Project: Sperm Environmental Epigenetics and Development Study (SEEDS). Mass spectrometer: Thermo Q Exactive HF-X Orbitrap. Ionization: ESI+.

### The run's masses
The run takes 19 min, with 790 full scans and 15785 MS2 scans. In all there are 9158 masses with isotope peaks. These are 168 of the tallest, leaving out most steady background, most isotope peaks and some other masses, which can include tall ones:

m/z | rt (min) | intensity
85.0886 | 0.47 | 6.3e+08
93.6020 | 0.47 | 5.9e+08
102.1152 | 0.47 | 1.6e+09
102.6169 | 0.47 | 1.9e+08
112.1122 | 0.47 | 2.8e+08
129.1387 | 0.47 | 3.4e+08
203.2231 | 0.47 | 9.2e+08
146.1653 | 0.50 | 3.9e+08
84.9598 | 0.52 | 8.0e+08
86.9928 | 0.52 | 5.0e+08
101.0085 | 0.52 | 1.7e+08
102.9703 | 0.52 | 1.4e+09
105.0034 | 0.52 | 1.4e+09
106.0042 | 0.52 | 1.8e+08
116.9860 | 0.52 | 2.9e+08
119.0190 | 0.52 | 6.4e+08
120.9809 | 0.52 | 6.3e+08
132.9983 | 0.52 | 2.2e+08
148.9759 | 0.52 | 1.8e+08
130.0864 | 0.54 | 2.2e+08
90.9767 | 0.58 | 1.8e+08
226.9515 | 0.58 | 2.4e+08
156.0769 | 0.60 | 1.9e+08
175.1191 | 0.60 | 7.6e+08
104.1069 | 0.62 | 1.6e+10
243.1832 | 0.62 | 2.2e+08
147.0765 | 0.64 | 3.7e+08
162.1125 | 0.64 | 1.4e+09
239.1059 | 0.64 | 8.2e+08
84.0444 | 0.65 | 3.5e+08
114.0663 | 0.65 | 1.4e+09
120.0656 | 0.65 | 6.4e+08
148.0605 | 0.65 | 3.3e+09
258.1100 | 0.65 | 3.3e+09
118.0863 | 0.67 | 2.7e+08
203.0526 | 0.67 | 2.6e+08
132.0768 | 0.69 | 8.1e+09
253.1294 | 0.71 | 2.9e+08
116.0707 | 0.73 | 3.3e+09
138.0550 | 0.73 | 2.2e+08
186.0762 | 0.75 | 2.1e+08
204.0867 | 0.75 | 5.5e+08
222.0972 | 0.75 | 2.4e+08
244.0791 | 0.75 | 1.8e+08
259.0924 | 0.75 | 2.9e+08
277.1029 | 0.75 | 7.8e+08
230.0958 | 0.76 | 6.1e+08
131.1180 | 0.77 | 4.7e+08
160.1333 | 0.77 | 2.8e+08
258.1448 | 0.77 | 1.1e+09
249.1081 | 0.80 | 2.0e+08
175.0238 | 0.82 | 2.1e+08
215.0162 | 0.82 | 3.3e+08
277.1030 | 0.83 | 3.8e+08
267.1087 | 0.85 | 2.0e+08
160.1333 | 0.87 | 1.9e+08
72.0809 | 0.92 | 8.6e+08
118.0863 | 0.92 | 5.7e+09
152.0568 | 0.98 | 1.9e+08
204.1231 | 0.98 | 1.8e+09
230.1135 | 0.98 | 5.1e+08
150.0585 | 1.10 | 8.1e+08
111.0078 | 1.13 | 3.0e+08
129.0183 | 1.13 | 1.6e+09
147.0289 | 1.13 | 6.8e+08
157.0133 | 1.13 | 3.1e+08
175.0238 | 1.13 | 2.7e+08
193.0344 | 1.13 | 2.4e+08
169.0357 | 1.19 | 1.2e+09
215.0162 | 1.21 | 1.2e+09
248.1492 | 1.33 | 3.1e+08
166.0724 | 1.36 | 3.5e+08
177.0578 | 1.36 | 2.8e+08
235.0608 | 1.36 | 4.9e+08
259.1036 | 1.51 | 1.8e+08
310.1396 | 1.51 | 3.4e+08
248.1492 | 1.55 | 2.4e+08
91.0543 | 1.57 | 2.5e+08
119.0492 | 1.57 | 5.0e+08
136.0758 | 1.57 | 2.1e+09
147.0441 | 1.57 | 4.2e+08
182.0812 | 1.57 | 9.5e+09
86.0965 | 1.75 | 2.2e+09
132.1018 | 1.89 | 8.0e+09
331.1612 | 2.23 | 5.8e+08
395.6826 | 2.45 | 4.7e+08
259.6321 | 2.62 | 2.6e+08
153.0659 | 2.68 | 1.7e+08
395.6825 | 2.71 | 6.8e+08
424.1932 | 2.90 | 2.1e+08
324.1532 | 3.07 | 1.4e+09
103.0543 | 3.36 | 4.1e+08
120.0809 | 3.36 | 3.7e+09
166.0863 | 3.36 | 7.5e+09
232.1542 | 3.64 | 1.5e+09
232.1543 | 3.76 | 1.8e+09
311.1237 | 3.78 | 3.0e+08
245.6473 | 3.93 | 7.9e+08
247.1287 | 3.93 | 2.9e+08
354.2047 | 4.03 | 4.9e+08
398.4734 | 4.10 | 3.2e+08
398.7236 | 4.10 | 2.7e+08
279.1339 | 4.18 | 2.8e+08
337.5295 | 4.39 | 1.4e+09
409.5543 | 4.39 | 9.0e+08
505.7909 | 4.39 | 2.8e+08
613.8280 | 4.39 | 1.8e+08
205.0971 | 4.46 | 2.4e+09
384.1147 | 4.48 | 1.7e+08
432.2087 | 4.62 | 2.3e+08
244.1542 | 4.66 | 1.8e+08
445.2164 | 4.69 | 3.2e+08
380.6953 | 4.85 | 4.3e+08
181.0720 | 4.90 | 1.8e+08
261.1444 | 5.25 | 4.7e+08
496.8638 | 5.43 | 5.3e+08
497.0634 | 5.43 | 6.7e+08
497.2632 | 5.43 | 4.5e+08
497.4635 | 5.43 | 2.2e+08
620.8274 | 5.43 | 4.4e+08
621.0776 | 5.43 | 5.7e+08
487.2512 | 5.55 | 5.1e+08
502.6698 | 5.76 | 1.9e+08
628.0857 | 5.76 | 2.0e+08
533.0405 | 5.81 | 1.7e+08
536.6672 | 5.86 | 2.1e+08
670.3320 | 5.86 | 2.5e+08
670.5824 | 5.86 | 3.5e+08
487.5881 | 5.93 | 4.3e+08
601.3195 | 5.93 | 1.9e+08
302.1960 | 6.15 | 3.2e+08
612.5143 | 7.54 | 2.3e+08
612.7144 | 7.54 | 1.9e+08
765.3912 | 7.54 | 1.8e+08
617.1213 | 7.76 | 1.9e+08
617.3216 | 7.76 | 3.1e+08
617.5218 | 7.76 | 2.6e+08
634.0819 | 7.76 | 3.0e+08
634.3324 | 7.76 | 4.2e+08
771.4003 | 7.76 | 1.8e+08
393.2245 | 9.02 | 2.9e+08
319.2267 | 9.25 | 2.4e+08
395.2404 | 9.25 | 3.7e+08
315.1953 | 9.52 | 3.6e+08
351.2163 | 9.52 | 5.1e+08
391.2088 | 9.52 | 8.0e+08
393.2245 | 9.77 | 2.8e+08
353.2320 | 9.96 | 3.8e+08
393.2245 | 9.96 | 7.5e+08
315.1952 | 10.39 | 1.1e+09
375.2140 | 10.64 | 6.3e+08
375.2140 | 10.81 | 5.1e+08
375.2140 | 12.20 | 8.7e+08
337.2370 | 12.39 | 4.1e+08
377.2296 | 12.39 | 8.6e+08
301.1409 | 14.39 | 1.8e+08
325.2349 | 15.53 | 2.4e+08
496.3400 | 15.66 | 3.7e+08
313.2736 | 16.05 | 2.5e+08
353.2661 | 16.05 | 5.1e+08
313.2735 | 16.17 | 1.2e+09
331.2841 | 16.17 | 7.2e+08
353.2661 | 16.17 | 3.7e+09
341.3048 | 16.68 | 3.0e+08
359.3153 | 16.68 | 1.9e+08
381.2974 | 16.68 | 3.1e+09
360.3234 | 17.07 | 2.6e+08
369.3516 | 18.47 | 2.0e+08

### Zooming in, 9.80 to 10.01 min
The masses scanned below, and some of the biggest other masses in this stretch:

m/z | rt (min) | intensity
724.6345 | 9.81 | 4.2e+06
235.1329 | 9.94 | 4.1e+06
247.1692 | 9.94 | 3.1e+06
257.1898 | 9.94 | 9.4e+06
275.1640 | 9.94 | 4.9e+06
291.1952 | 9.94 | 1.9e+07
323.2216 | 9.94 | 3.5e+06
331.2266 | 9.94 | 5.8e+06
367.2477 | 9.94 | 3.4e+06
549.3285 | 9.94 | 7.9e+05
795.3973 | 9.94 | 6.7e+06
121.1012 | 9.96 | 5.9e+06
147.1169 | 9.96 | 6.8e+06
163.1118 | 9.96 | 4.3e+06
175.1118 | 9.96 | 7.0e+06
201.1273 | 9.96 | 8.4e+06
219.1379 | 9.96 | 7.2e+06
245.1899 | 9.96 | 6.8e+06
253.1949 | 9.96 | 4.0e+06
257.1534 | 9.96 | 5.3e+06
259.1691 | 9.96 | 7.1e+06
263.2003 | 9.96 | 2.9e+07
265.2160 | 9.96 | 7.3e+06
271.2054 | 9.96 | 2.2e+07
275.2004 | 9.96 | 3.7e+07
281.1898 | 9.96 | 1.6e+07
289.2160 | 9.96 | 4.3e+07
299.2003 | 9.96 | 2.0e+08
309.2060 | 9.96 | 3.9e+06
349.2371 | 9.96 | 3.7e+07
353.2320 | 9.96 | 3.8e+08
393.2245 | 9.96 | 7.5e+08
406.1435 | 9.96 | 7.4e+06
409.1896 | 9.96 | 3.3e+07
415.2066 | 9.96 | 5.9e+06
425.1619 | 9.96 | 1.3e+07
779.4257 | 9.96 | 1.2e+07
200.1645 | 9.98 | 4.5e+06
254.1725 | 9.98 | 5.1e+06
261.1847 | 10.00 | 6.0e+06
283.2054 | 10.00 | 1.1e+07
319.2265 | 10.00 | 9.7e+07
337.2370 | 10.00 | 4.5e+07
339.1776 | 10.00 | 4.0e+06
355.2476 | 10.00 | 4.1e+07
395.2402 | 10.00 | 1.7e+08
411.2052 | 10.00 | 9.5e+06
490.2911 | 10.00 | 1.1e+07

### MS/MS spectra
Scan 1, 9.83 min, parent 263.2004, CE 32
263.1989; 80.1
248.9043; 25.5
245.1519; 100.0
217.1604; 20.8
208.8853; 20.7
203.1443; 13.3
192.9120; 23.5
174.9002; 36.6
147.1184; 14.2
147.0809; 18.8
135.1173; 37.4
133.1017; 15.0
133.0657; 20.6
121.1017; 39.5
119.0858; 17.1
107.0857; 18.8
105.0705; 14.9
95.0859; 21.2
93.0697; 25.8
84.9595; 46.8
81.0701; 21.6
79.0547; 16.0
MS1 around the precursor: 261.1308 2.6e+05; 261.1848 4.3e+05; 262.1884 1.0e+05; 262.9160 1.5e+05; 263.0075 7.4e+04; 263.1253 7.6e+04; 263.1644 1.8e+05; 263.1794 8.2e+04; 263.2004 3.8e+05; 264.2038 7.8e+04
Small ions: 135.1173 C10H15+, 133.1017 C10H13+, 121.1017 C9H13+, 119.0858 C9H11+, 107.0857 C8H11+, 105.0705 C8H9+, 95.0859 C7H11+, 93.0697 C7H9+, 81.0701 C6H9+, 79.0547 C6H7+. No formula scored well. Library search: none. The spectrum may be mixed.

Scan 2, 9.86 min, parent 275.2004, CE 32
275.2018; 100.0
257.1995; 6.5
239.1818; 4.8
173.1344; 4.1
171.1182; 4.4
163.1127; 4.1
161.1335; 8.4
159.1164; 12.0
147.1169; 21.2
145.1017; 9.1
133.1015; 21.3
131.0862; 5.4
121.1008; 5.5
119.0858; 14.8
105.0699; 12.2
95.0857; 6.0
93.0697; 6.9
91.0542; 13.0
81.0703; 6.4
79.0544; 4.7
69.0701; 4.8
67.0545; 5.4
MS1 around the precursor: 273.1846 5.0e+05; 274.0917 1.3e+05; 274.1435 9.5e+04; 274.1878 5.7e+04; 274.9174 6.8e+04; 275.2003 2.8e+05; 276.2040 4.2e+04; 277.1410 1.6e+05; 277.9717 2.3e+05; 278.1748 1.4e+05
Composition C18H27O2+; not identified further. Estimated probability 1.00. Class: Fatty Acyls.
Peak formulas, by exact mass:
  275.2018 C18H27O2+ (precursor)
  163.1127 C11H15O+
  161.1335 C12H17+
  159.1164 C12H15+
  147.1169 C11H15+
  145.1017 C11H13+
  133.1015 C10H13+
  131.0862 C10H11+
  121.1008 C9H13+
  119.0858 C9H11+
  105.0699 C8H9+
  95.0857 C7H11+
  93.0697 C7H9+
  91.0542 C7H7+
  81.0703 C6H9+
  79.0544 C6H7+
  69.0701 C5H9+
  67.0545 C5H7+

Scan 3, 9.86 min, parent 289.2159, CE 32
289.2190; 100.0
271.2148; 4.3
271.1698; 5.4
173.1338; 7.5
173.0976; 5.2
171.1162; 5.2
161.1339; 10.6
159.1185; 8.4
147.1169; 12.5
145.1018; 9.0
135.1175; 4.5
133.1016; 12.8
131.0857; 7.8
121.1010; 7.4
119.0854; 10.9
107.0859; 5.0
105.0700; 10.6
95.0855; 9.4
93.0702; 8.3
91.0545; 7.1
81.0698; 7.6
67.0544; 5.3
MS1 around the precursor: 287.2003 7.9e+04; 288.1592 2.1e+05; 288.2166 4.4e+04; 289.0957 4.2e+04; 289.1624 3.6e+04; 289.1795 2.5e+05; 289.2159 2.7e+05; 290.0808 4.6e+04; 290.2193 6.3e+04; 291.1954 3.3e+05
Ranked ion formulas (unconfirmed): C19H29O2+ 0.71. Under C19H29O2+: fragment formulas: 171.1162 C13H15+, 147.1169 C11H15+, 145.1018 C11H13+, 135.1175 C10H15+, 133.1016 C10H13+, 131.0857 C10H11+, 121.1010 C9H13+, 119.0854 C9H11+, 107.0859 C8H11+, 105.0700 C8H9+, 95.0855 C7H11+, 93.0702 C7H9+, 91.0545 C7H7+, 81.0698 C6H9+, 67.0544 C5H7+. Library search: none. The spectrum may be mixed.

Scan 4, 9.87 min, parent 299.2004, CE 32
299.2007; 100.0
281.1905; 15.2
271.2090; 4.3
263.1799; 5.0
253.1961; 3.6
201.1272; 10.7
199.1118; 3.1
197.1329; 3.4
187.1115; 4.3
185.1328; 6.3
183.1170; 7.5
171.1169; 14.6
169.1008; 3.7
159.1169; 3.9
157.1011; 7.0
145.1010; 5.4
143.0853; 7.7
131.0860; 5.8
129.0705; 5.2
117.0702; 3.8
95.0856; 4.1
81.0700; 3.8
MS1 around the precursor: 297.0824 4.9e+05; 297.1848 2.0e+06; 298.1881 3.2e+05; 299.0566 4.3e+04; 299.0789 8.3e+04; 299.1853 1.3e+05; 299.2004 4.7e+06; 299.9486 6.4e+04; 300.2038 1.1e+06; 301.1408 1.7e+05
Composition C20H27O2+; not identified further. Estimated probability 1.00.
Peak formulas, by exact mass:
  299.2007 C20H27O2+ (precursor)
  281.1905 C20H25O+ (H2O lost)
  263.1799 C20H23+ (2 H2O lost)
  253.1961 C19H25+ (CH2O2 lost)
  201.1272 C14H17O+ (C6H10O lost)
  199.1118 C14H15O+
  197.1329 C15H17+
  187.1115 C13H15O+
  185.1328 C14H17+
  183.1170 C14H15+
  171.1169 C13H15+
  169.1008 C13H13+
  159.1169 C12H15+
  157.1011 C12H13+
  145.1010 C11H13+
  143.0853 C11H11+
  131.0860 C10H11+
  129.0705 C10H9+
  117.0702 C9H9+
  95.0856 C7H11+
  81.0700 C6H9+

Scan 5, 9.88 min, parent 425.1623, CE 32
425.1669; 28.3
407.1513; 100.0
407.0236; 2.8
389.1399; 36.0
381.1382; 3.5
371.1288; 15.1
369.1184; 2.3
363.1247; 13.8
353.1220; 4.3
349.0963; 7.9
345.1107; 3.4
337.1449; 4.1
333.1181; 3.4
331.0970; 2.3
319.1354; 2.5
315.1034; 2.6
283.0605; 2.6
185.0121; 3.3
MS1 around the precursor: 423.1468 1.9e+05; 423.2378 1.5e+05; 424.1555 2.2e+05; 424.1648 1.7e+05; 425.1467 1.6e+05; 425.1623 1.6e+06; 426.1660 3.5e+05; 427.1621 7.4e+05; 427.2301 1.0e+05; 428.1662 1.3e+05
Precursor loses H2O to 407.1513. Ranked ion formulas (unconfirmed): C22H22FN4O4+ 0.15. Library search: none.

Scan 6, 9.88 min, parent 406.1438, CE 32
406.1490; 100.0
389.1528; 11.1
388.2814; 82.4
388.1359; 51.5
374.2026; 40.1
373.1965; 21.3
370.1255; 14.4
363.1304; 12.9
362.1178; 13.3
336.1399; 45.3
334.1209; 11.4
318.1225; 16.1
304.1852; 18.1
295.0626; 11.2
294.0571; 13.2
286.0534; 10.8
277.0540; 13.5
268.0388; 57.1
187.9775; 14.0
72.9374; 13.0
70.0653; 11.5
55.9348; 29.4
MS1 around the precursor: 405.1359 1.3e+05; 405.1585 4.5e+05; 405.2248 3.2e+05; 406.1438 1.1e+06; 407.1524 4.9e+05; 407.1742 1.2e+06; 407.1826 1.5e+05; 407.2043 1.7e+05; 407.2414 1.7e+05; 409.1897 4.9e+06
Reads as iron adduct ion (FeC17H33NO4Cl+). Estimated probability 0.77.

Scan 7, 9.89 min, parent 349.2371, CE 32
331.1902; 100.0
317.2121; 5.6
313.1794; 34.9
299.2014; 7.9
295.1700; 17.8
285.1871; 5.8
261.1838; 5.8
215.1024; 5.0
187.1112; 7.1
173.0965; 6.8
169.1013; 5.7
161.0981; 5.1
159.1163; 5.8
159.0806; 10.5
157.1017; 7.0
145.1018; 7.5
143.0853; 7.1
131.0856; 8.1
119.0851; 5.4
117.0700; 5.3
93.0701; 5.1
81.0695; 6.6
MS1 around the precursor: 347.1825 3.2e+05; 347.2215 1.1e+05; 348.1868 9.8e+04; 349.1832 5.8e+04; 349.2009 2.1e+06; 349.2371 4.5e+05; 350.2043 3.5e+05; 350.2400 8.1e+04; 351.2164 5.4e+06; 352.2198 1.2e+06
Ion formula probably C21H33O4+. The spectrum may be mixed.

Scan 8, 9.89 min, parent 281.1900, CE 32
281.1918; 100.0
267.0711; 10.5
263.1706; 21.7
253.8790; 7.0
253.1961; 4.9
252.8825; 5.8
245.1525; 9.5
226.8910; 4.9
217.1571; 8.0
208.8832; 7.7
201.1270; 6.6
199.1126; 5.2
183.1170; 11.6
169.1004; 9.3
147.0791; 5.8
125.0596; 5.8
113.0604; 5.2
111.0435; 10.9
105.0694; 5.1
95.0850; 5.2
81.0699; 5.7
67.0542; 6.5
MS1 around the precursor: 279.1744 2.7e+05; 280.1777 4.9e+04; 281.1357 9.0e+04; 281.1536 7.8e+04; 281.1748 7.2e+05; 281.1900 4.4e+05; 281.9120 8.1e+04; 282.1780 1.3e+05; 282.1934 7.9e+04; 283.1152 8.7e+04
Composition C20H25O+; not identified further. This scan alone may not settle the call. The spectrum may be mixed.

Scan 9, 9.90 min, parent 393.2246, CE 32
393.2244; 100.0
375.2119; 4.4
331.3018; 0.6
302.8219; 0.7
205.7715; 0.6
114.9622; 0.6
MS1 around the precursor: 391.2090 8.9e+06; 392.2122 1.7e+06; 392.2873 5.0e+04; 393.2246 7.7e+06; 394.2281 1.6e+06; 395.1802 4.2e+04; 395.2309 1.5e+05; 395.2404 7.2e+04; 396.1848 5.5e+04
Composition C20H34NaO6+; not identified further. This scan alone may not settle the call.

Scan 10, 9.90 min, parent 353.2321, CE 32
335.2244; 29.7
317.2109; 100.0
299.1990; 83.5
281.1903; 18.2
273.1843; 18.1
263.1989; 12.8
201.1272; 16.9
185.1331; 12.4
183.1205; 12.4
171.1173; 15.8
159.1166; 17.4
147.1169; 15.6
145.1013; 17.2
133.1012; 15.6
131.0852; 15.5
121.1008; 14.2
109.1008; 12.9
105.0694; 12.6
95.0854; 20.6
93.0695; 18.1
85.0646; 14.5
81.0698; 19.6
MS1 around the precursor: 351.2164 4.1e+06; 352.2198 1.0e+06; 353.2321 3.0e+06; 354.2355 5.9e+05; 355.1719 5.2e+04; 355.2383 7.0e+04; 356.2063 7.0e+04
Ion C20H33O5+, likely [M+H]+ of C20H32O5; structure open. Estimated probability 0.72.
Peak formulas, by exact mass:
  317.2109 C20H29O3+ (2 H2O lost)
  281.1903 C20H25O+
  273.1843 C18H25O2+
  185.1331 C14H17+
  171.1173 C13H15+
  159.1166 C12H15+
  147.1169 C11H15+
  145.1013 C11H13+
  133.1012 C10H13+
  131.0852 C10H11+
  121.1008 C9H13+
  109.1008 C8H13+
  105.0694 C8H9+
  95.0854 C7H11+
  93.0695 C7H9+
  85.0646 C5H9O+
  81.0698 C6H9+
Chance of each structure for C20H32O5 [M+H]+:
  15-keto Prostaglandin E1, CCCCCC(=O)C=CC1C(O)CC(=O)C1CCCCCCC(=O)O: 0.15
  20-hydroxy prostaglandin A1, O=C(O)CCCCCCC1C(=O)C=CC1C=CC(O)CCCCCO: 0.08
  not listed: 0.77

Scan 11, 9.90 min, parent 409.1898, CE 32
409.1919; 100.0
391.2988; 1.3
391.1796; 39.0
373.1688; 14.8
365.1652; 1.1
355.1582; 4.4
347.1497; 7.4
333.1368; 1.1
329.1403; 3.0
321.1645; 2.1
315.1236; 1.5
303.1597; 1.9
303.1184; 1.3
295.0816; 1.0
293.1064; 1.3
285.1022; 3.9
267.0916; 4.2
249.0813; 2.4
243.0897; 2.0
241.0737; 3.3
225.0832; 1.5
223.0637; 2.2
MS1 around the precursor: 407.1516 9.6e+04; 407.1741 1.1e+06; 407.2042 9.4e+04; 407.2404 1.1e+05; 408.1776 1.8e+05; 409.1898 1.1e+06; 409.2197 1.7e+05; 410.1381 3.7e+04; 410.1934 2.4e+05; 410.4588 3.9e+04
Likely metal adduct ion. Estimated probability 0.54.

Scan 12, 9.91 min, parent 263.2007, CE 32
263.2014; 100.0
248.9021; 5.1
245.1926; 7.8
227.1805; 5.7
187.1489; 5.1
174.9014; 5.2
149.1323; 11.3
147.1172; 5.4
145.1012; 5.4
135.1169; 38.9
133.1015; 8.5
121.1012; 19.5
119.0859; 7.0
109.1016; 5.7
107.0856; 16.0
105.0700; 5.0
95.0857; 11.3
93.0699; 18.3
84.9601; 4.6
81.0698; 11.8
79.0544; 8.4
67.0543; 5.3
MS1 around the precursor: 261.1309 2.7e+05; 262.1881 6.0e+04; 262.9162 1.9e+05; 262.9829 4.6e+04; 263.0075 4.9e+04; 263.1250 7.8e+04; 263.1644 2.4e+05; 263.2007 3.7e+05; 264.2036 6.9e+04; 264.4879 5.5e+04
Composition C17H27O2+; not identified further. Estimated probability 1.00.
Peak formulas, by exact mass:
  263.2014 C17H27O2+ (precursor)
  227.1805 C17H23+ (2 H2O lost)
  187.1489 C14H19+ (C3H8O2 lost)
  149.1323 C11H17+
  147.1172 C11H15+
  145.1012 C11H13+
  135.1169 C10H15+
  133.1015 C10H13+
  121.1012 C9H13+
  119.0859 C9H11+
  109.1016 C8H13+
  107.0856 C8H11+
  105.0700 C8H9+
  95.0857 C7H11+
  93.0699 C7H9+
  81.0698 C6H9+
  79.0544 C6H7+
  67.0543 C5H7+

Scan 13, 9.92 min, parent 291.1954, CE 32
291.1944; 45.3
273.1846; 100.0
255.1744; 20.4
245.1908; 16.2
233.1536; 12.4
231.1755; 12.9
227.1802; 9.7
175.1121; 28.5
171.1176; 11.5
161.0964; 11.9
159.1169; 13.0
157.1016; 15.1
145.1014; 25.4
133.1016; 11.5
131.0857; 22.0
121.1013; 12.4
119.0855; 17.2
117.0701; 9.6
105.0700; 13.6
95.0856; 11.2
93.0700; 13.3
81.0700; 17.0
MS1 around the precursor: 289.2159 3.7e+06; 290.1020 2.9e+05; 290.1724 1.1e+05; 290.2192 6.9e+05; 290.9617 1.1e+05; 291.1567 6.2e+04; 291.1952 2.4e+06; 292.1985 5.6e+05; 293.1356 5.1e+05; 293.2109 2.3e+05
Composition C18H27O3+; not identified further. Estimated probability 1.00.
Peak formulas, by exact mass:
  291.1944 C18H27O3+ (precursor)
  273.1846 C18H25O2+ (H2O lost)
  255.1744 C18H23O+ (2 H2O lost)
  245.1908 C17H25O+ (CH2O2 lost)
  233.1536 C15H21O2+ (C3H6O lost)
  227.1802 C17H23+ (CH2O2 + H2O lost)
  175.1121 C12H15O+
  171.1176 C13H15+
  161.0964 C11H13O+
  159.1169 C12H15+
  157.1016 C12H13+
  145.1014 C11H13+
  133.1016 C10H13+
  131.0857 C10H11+
  121.1013 C9H13+
  119.0855 C9H11+
  117.0701 C9H9+
  105.0700 C8H9+
  95.0856 C7H11+
  93.0700 C7H9+
  81.0700 C6H9+

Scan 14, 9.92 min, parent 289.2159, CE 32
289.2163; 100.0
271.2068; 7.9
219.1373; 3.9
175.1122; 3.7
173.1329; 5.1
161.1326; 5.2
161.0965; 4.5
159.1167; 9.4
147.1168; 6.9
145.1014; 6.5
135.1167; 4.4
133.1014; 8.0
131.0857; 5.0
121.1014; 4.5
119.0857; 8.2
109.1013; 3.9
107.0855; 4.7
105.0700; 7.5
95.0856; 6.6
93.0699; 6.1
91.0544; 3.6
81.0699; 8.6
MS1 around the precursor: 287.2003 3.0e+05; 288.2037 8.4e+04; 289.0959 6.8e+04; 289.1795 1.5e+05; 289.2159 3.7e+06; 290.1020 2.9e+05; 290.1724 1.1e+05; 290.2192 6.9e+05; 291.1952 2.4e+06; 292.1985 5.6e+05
Composition C19H29O2+; not identified further. Estimated probability 1.00.
Peak formulas, by exact mass:
  289.2163 C19H29O2+ (precursor)
  271.2068 C19H27O+ (H2O lost)
  219.1373 C14H19O2+ (C5H10 lost)
  175.1122 C12H15O+
  173.1329 C13H17+
  161.1326 C12H17+
  161.0965 C11H13O+
  159.1167 C12H15+
  147.1168 C11H15+
  145.1014 C11H13+
  135.1167 C10H15+
  133.1014 C10H13+
  131.0857 C10H11+
  121.1014 C9H13+
  119.0857 C9H11+
  109.1013 C8H13+
  107.0855 C8H11+
  105.0700 C8H9+
  95.0856 C7H11+
  93.0699 C7H9+
  91.0544 C7H7+
  81.0699 C6H9+

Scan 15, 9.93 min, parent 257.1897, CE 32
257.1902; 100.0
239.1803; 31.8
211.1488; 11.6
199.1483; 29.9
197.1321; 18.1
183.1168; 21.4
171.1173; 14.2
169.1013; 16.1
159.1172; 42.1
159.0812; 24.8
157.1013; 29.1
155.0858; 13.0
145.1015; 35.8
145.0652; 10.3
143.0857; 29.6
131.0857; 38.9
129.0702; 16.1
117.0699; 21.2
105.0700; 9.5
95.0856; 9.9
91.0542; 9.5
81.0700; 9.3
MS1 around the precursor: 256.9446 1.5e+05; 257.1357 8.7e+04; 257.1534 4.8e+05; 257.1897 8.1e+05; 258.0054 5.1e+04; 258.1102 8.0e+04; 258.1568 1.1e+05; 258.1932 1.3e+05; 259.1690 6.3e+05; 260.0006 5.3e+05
Composition C18H25O+; not identified further. Estimated probability 1.00.
Peak formulas, by exact mass:
  257.1902 C18H25O+ (precursor)
  239.1803 C18H23+ (H2O lost)
  211.1488 C16H19+ (C2H6O lost)
  199.1483 C15H19+ (C3H6O lost)
  197.1321 C15H17+ (C3H8O lost)
  183.1168 C14H15+ (C4H10O lost)
  171.1173 C13H15+ (C5H10O lost)
  169.1013 C13H13+ (C5H12O lost)
  159.1172 C12H15+ (C6H10O lost)
  159.0812 C11H11O+ (C7H14 lost)
  157.1013 C12H13+
  155.0858 C12H11+
  145.1015 C11H13+
  145.0652 C10H9O+
  143.0857 C11H11+
  131.0857 C10H11+
  129.0702 C10H9+
  117.0699 C9H9+
  105.0700 C8H9+
  95.0856 C7H11+
  91.0542 C7H7+
  81.0700 C6H9+

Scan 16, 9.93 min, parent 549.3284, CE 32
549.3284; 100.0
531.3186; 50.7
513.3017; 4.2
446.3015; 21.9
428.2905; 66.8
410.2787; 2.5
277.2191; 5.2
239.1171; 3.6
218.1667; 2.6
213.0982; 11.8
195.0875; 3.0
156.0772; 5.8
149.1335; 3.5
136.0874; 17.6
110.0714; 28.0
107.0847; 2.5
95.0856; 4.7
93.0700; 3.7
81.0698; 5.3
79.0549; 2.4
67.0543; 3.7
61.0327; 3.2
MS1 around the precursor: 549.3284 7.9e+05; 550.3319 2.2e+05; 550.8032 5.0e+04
Ion C28H45N4O7+, likely [M+H]+ of C28H44N4O7; structure open. Estimated probability 0.77.
Peak formulas, by exact mass:
  549.3284 C28H45N4O7+ (precursor)
  531.3186 C28H43N4O6+ (H2O lost)
  446.3015 C25H40N3O4+
  428.2905 C25H38N3O3+
  213.0982 C8H13N4O3+
  195.0875 C8H11N4O2+
  156.0772 C6H10N3O2+
  149.1335 C11H17+
  136.0874 C7H10N3+
  110.0714 C5H8N3+
  95.0856 C7H11+
  93.0700 C7H9+
  81.0698 C6H9+
  67.0543 C5H7+

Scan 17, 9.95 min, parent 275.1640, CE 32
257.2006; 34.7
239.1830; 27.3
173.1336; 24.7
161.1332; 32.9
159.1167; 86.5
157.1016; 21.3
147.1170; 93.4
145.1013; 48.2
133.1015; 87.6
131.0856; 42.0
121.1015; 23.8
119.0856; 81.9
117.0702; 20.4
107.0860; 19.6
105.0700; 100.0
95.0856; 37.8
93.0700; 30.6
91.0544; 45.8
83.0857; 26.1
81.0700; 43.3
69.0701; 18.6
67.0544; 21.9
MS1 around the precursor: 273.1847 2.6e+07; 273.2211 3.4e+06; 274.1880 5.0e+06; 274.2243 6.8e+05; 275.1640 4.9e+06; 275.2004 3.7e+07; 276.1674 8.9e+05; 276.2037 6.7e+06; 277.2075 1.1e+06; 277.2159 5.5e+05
Composition C17H23O3+; not identified further. Estimated probability 0.99.
Peak formulas, by exact mass:
  173.1336 C13H17+
  161.1332 C12H17+
  159.1167 C12H15+
  157.1016 C12H13+
  147.1170 C11H15+
  145.1013 C11H13+
  133.1015 C10H13+
  131.0856 C10H11+
  121.1015 C9H13+
  119.0856 C9H11+
  117.0702 C9H9+
  107.0860 C8H11+
  105.0700 C8H9+
  95.0856 C7H11+
  93.0700 C7H9+
  91.0544 C7H7+
  83.0857 C6H11+
  81.0700 C6H9+
  69.0701 C5H9+
  67.0544 C5H7+

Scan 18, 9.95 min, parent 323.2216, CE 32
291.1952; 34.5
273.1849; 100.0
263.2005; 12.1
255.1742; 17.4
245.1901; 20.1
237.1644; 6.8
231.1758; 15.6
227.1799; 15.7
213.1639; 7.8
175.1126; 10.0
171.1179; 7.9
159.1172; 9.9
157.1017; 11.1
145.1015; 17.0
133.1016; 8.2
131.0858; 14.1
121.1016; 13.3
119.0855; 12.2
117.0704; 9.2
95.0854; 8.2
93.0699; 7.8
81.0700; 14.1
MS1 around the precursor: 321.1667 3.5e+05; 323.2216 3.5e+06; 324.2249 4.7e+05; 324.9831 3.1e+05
Level 3: related to the [M+H]+ ion of 4-acetyloxy-8-(3-oxo-2-pent-2-enylcyclopenten-1-yl)octanoic acid, CCC=CCC1=C(CCCCC(CCC(=O)O)OC(C)=O)CCC1=O, with -CO (-27.9949 Da). That gives C19H30O4 ([M+H]+). The formula is firmer than the structure.
Peak formulas, by exact mass:
  291.1952 C18H27O3+ (CH4O lost)
  273.1849 C18H25O2+
  263.2005 C17H27O2+ (C2H4O2 lost)
  255.1742 C18H23O+
  245.1901 C17H25O+ (C2H6O3 lost)
  237.1644 C18H21+
  227.1799 C17H23+
  213.1639 C16H21+
  175.1126 C12H15O+
  171.1179 C13H15+
  159.1172 C12H15+
  157.1017 C12H13+
  145.1015 C11H13+
  133.1016 C10H13+
  131.0858 C10H11+
  121.1016 C9H13+
  119.0855 C9H11+
  95.0854 C7H11+
  93.0699 C7H9+
  81.0700 C6H9+

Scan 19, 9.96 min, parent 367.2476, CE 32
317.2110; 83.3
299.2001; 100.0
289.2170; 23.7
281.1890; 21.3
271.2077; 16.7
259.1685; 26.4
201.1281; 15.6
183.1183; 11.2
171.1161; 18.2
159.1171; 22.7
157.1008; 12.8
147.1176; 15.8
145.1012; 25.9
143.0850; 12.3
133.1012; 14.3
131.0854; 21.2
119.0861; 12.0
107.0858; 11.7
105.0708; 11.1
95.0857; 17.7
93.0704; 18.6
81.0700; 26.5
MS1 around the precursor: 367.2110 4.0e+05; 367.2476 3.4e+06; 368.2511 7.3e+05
Composition C21H35O5+; not identified further. Estimated probability 1.00.
Peak formulas, by exact mass:
  317.2110 C20H29O3+
  299.2001 C20H27O2+
  289.2170 C19H29O2+ (C2H6O3 lost)
  201.1281 C14H17O+
  171.1161 C13H15+
  159.1171 C12H15+
  157.1008 C12H13+
  147.1176 C11H15+
  145.1012 C11H13+
  143.0850 C11H11+
  133.1012 C10H13+
  131.0854 C10H11+
  119.0861 C9H11+
  107.0858 C8H11+
  105.0708 C8H9+
  95.0857 C7H11+
  93.0704 C7H9+
  81.0700 C6H9+

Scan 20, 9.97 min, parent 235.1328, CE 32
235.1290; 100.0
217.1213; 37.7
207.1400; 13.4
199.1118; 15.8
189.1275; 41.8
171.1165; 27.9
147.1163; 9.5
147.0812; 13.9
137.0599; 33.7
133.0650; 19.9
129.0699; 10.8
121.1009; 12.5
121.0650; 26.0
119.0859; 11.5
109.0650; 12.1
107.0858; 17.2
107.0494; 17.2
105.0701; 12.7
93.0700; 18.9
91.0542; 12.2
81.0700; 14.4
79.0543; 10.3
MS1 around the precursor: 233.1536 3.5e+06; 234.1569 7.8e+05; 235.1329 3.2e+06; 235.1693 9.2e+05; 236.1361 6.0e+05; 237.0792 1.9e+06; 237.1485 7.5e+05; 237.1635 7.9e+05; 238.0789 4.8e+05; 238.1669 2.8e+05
Precursor loses H2O to 217.1213, 2 H2O to 199.1118, CH2O2 to 189.1275, CH2O2 + H2O to 171.1165. Small ions: 171.1165 C13H15+, 137.0599 C8H9O2+, 129.0699 C10H9+, 121.1009 C9H13+, 121.0650 C8H9O+, 119.0859 C9H11+, 109.0650 C7H9O+, 107.0858 C8H11+, 107.0494 C7H7O+, 105.0701 C8H9+, 93.0700 C7H9+, 91.0542 C7H7+, 81.0700 C6H9+, 79.0543 C6H7+. Often a marker: 91.0542 (benzyl or tropylium); isomers are possible. No formula scored well. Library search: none.

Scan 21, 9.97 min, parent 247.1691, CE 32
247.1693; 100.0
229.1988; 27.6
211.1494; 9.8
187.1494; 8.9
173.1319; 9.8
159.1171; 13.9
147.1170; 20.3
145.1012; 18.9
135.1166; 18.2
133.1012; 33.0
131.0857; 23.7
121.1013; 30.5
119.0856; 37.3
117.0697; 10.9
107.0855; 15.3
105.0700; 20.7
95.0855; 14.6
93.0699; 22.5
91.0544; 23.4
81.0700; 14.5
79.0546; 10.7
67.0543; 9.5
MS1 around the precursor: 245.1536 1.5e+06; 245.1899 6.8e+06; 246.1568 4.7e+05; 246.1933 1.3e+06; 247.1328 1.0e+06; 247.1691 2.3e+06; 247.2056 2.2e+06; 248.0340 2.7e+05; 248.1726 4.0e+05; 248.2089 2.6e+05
Composition C16H23O2+; not identified further. Estimated probability 1.00.
Peak formulas, by exact mass:
  247.1693 C16H23O2+ (precursor)
  173.1319 C13H17+ (C3H6O2 lost)
  159.1171 C12H15+ (C4H8O2 lost)
  147.1170 C11H15+
  145.1012 C11H13+
  135.1166 C10H15+
  133.1012 C10H13+
  131.0857 C10H11+
  121.1013 C9H13+
  119.0856 C9H11+
  117.0697 C9H9+
  107.0855 C8H11+
  105.0700 C8H9+
  95.0855 C7H11+
  93.0699 C7H9+
  91.0544 C7H7+
  81.0700 C6H9+
  79.0546 C6H7+
  67.0543 C5H7+

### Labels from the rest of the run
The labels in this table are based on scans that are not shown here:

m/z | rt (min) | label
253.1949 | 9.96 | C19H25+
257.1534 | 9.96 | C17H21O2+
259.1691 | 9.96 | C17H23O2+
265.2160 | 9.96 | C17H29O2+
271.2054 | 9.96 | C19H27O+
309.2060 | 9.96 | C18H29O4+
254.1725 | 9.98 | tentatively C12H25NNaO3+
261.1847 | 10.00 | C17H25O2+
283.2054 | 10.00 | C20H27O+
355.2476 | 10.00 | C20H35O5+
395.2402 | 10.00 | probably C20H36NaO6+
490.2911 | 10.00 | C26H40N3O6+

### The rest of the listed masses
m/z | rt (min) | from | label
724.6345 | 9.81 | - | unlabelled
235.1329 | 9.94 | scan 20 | unlabelled
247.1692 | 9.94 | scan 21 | C16H23O2+
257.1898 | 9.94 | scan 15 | C18H25O+
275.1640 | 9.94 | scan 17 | C17H23O3+
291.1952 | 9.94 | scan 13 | C18H27O3+
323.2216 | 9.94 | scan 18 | probably C19H30O4 [M+H]+
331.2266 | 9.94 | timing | probably [M+H-2H2O]+ of the molecule that gives 367.2477 (C21H34O5)
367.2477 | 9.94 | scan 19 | C21H35O5+, which with 349.2371 and 331.2266 fits [M+H]+ of C21H34O5
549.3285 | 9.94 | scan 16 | probably C28H44N4O7 [M+H]+
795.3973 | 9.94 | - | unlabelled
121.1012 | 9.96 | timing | probably an in-source fragment of the molecule that gives 353.2320 (C20H32O5)
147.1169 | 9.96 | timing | probably an in-source fragment of the molecule that gives 353.2320 (C20H32O5)
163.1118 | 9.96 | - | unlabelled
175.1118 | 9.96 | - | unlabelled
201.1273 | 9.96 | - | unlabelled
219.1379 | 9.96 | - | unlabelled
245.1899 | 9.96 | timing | probably an in-source fragment of the molecule that gives 323.2216 (C19H30O4)
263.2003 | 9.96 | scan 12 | C17H27O2+
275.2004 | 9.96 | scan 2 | C18H27O2+
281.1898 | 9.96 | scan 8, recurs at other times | probably C20H25O+ (the spectrum may be mixed) (perhaps background, or a peak's tail)
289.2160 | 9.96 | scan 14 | C19H29O2+
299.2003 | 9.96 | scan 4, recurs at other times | C20H27O2+ (perhaps background, or a peak's tail)
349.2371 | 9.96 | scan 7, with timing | probably [M+H-H2O]+ of the molecule that gives 367.2477 (C21H34O5)
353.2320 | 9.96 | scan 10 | probably C20H32O5 [M+H]+
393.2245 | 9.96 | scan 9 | probably C20H34NaO6+
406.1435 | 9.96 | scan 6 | probably an iron adduct ion
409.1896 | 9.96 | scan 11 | probably a metal adduct ion
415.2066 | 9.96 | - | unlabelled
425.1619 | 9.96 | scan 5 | unlabelled
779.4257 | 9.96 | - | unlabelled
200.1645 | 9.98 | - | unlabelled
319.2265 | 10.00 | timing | probably [M+H-2H2O]+ of the molecule that gives 355.2476 (C20H34O5)
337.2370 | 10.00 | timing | probably [M+H-H2O]+ of the molecule that gives 355.2476 (C20H34O5)
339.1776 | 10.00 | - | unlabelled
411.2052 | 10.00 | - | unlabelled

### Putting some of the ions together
- At 9.94 min, 2 masses probably come from one molecule, C19H30O4: 323.2216 [M+H]+ and 245.1899 fragment.
- At 9.94 min, 3 masses probably come from one molecule, C21H34O5: 367.2477 [M+H]+, 349.2371 [M+H-H2O]+ and 331.2266 [M+H-2H2O]+.
- At 9.96 min, 3 masses probably come from one molecule, C20H32O5: 353.2320 [M+H]+, 121.1012 fragment and 147.1169 fragment.
- At 10.00 min, 3 masses probably come from one molecule, C20H34O5: 355.2476 [M+H]+, 337.2370 [M+H-H2O]+ and 319.2265 [M+H-2H2O]+.